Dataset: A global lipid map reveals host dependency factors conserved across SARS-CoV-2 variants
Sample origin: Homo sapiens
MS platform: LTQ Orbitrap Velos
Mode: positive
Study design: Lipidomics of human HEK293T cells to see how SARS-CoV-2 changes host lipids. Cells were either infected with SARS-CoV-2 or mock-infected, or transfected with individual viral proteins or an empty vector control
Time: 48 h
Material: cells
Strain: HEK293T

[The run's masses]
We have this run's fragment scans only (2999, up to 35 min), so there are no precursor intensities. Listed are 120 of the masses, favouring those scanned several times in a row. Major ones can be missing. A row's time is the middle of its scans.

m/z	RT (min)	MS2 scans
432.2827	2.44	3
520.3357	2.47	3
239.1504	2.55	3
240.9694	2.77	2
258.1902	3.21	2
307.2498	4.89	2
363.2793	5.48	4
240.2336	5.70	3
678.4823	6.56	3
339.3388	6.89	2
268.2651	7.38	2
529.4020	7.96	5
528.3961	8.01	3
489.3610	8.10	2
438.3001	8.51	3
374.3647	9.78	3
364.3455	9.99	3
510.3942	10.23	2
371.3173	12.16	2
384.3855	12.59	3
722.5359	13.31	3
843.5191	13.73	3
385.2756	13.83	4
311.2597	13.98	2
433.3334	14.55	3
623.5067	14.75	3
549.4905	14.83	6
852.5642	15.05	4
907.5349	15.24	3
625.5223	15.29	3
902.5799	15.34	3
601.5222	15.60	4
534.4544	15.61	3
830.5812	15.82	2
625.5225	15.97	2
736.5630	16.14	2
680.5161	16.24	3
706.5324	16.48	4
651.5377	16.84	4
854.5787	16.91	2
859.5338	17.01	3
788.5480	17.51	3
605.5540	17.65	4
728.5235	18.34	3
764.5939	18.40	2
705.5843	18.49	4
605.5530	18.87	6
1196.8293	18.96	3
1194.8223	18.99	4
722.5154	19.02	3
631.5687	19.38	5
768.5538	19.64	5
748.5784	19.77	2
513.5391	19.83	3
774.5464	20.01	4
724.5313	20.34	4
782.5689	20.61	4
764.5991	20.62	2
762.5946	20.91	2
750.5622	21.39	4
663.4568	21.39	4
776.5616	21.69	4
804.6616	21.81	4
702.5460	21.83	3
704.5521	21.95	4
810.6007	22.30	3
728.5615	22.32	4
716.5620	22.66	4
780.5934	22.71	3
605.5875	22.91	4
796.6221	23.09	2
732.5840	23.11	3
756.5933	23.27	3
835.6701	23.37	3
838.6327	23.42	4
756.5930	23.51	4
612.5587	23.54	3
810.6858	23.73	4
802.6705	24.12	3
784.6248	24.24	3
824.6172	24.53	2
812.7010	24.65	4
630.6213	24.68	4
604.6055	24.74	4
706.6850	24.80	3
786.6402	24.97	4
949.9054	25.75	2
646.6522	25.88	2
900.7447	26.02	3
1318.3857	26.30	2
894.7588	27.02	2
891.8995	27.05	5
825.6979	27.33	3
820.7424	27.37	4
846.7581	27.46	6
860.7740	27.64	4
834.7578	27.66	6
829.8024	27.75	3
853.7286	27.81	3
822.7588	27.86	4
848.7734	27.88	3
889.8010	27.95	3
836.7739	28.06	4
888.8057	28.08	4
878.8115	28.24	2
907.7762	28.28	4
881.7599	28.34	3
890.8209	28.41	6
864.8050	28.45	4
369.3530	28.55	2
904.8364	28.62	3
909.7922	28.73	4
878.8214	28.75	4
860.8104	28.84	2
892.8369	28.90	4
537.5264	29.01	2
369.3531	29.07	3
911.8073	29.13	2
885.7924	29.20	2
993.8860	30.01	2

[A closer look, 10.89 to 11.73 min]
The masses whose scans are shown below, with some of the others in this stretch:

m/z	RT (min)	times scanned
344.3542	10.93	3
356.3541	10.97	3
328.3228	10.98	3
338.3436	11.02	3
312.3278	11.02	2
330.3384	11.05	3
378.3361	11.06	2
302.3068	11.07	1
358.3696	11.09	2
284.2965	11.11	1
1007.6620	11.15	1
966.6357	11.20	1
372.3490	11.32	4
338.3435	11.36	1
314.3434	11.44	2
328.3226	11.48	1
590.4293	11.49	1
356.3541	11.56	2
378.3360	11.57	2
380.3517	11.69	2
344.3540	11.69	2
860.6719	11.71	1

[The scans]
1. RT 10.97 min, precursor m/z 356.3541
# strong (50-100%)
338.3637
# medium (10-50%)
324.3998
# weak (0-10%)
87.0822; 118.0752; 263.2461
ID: Ion formula C22H46NO2+; adduct and structure open. Some main peaks are unassigned, so the spectrum may be mixed.

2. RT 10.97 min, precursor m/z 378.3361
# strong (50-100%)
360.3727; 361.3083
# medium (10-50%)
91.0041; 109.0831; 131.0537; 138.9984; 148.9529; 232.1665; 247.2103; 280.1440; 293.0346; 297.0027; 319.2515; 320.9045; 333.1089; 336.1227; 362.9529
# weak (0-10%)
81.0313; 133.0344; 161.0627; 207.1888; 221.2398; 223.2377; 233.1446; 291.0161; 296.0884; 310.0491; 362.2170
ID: Ion formula probably C22H45NNaO2+. Another ion of the same compound would help confirm this. Some main peaks are unassigned, so the spectrum may be mixed.

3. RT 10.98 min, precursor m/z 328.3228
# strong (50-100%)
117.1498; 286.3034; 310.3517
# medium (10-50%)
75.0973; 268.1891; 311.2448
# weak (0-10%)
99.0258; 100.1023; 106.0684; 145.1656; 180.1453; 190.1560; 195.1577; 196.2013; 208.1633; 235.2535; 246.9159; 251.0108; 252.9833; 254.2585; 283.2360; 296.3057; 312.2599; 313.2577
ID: Ion formula probably C20H42NO2+. Some main peaks are unassigned, so the spectrum may be mixed.

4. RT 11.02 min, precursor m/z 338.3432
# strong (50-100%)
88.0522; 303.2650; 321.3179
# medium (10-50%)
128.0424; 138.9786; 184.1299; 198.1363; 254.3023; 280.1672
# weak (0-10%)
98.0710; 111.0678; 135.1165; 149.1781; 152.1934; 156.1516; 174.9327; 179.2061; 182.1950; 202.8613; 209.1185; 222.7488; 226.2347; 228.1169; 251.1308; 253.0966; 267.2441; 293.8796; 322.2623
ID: Ion formula probably C22H44NO+. Some main peaks are unassigned, so the spectrum may be mixed.

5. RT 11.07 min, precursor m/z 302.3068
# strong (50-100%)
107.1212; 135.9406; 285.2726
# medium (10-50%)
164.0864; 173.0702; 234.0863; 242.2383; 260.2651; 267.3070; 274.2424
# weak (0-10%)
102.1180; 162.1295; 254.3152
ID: Ion formula C18H40NO2+; adduct and structure open. Some main peaks are unassigned, so the spectrum may be mixed.

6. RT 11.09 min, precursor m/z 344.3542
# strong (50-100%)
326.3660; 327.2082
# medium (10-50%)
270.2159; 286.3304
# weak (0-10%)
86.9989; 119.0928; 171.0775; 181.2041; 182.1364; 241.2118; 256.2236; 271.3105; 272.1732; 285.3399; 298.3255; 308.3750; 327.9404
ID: Ion formula probably C21H46NO2+. This scan alone may not settle the call. Some main peaks are unassigned, so the spectrum may be mixed.

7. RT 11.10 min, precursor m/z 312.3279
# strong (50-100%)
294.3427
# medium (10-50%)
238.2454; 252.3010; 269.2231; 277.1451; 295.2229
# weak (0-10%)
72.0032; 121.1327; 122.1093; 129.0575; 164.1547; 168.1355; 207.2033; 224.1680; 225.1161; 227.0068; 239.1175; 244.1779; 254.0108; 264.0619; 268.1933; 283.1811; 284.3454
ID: Ion formula probably C20H42NO+. This scan alone may not settle the call. Some main peaks are unassigned, so the spectrum may be mixed.

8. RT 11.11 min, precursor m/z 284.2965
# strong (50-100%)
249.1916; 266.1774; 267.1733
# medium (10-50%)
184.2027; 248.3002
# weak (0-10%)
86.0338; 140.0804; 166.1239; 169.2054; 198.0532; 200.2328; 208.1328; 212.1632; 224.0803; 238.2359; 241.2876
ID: Ion formula probably C18H38NO+. Some main peaks are unassigned, so the spectrum may be mixed.

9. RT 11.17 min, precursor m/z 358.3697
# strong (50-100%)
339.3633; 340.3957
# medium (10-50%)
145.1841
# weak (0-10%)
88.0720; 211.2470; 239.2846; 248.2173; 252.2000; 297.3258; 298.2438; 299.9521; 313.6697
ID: Ion formula probably C22H48NO2+.

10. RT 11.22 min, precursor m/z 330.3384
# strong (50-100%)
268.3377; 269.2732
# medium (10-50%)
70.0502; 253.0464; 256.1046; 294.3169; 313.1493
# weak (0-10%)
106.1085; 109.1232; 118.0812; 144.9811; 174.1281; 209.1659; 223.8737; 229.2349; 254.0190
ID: Ion formula C20H44NO2+; adduct and structure open. Some main peaks are unassigned, so the spectrum may be mixed.

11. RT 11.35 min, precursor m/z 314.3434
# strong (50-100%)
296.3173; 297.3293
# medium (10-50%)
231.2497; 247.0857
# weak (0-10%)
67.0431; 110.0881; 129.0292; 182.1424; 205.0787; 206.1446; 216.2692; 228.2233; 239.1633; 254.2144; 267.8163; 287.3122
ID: Ion formula probably C20H44NO+. This scan alone may not settle the call. Some main peaks are unassigned, so the spectrum may be mixed.

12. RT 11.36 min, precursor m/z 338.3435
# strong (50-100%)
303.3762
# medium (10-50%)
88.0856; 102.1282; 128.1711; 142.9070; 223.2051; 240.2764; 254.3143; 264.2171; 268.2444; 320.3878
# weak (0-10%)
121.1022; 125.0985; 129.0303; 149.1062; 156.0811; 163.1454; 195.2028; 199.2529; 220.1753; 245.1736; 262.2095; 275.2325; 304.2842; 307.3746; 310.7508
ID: Ion formula probably C22H44NO+. This scan alone may not settle the call. Some main peaks are unassigned, so the spectrum may be mixed.

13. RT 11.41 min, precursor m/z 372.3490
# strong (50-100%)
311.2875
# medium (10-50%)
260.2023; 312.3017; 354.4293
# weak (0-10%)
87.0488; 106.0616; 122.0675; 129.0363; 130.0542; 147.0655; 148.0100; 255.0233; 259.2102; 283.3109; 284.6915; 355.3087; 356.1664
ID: Ion formula probably C22H46NO3+. Some main peaks are unassigned, so the spectrum may be mixed.

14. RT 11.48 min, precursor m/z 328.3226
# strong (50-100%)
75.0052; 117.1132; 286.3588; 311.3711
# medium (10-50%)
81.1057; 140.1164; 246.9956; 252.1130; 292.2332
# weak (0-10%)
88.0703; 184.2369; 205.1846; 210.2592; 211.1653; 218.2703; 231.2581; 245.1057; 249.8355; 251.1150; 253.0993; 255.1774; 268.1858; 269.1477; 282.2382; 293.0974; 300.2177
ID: Ion formula probably C20H42NO2+. Some main peaks are unassigned, so the spectrum may be mixed.

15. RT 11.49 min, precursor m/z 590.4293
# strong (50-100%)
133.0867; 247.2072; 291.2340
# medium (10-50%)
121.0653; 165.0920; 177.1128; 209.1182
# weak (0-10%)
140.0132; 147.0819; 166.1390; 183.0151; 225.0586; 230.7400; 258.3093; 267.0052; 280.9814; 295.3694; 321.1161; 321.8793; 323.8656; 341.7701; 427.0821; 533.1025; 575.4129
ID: [M+NH4]+ of C31H56O9; a weak lead is CCCCCCCCCc1ccc(OCCOCCOCCOCCOCCOCCOCCOCCO)cc1 or something close to it.
Peak formulas, by exact mass:
- 121.0653 = C8H9O+
- 147.0819 = C10H11O+
- 165.0920 = C10H13O2+
- 183.0151 = C4H7O8+
- 209.1182 = C12H17O3+
- 247.2072 = C17H27O+
- 291.2340 = C19H31O2+
Candidates for C31H56O9 [M+NH4]+, with the chance of each:
- 33% CCCCCCCCCc1ccc(OCCOCCOCCOCCOCCOCCOCCOCCO)cc1
- 4% CCC(C)CCC(CC)c1ccc(OCCOCCOCCOCCOCCOCCOCCOCCO)cc1
- 4% CCCCCCC(C)(C)c1ccc(OCCOCCOCCOCCOCCOCCOCCOCCO)cc1
- 3% CCCCC(CCCC)c1ccc(OCCOCCOCCOCCOCCOCCOCCOCCO)cc1
- 56% something else

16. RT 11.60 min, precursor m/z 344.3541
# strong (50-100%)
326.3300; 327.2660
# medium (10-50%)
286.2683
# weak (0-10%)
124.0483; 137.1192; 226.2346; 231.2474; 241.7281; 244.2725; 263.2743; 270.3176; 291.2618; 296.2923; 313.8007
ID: Ion formula probably C21H46NO2+. Some main peaks are unassigned, so the spectrum may be mixed.

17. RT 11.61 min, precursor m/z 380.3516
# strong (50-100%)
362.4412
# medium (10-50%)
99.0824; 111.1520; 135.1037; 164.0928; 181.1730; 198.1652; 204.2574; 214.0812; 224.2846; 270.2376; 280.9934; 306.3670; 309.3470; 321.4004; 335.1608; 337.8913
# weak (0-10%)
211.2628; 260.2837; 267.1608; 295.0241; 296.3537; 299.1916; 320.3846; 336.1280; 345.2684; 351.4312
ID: Ion formula probably C22H47NNaO2+. Another ion of the same compound would help confirm this. Some main peaks are unassigned, so the spectrum may be mixed.

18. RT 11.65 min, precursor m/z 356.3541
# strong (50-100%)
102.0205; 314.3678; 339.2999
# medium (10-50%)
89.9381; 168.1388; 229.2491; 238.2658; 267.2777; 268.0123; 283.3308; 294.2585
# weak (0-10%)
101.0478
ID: Ion formula C22H46NO2+; adduct and structure open. Some main peaks are unassigned, so the spectrum may be mixed.

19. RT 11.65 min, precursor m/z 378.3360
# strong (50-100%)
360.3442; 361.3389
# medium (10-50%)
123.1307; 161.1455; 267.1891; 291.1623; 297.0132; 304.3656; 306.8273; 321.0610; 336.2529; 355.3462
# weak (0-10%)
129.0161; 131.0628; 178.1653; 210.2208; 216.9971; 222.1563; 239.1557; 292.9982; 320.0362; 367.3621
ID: Ion formula C22H45NNaO2+; adduct and structure open. Another ion of the same compound would help confirm this. Some main peaks are unassigned, so the spectrum may be mixed.

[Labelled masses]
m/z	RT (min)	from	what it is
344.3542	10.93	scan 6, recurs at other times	tentatively C21H46NO2+ (the spectrum may be mixed) (perhaps background, or a peak's tail)
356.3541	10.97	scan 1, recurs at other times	probably C22H46NO2+ (the spectrum may be mixed) (perhaps background, or a peak's tail)
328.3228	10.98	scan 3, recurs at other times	tentatively C20H42NO2+ (the spectrum may be mixed) (perhaps background, or a peak's tail)
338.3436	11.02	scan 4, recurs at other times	tentatively C22H44NO+ (the spectrum may be mixed) (perhaps background, or a peak's tail)
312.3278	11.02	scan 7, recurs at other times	tentatively C20H42NO+ (the spectrum may be mixed) (perhaps background, or a peak's tail)
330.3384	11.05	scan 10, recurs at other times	probably C20H44NO2+ (the spectrum may be mixed) (perhaps background, or a peak's tail)
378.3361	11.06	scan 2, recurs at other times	tentatively C22H45NNaO2+ (the spectrum may be mixed) (perhaps background, or a peak's tail)
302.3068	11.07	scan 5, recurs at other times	probably C18H40NO2+ (the spectrum may be mixed) (perhaps background, or a peak's tail)
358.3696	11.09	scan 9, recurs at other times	tentatively C22H48NO2+ (perhaps background, or a peak's tail)
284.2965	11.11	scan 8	tentatively C18H38NO+ (the spectrum may be mixed)
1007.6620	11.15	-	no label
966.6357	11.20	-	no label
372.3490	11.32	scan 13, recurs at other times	tentatively C22H46NO3+ (the spectrum may be mixed) (perhaps background, or a peak's tail)
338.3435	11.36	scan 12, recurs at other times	tentatively C22H44NO+ (the spectrum may be mixed) (perhaps background, or a peak's tail)
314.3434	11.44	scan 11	tentatively C20H44NO+ (the spectrum may be mixed)
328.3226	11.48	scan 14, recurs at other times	tentatively C20H42NO2+ (the spectrum may be mixed) (perhaps background, or a peak's tail)
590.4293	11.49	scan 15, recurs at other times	tentatively CCCCCCCCCc1ccc(OCCOCCOCCOCCOCCOCCOCCOCCO)cc1 or an isomer, C31H56O9 [M+NH4]+, usually a lab contaminant (perhaps background, or a peak's tail)
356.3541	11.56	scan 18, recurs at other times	probably C22H46NO2+ (the spectrum may be mixed) (perhaps background, or a peak's tail)
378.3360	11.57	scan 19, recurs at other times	probably C22H45NNaO2+ (the spectrum may be mixed) (perhaps background, or a peak's tail)
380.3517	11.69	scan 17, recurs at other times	tentatively C22H47NNaO2+ (the spectrum may be mixed) (perhaps background, or a peak's tail)
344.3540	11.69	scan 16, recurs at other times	tentatively C21H46NO2+ (the spectrum may be mixed) (perhaps background, or a peak's tail)
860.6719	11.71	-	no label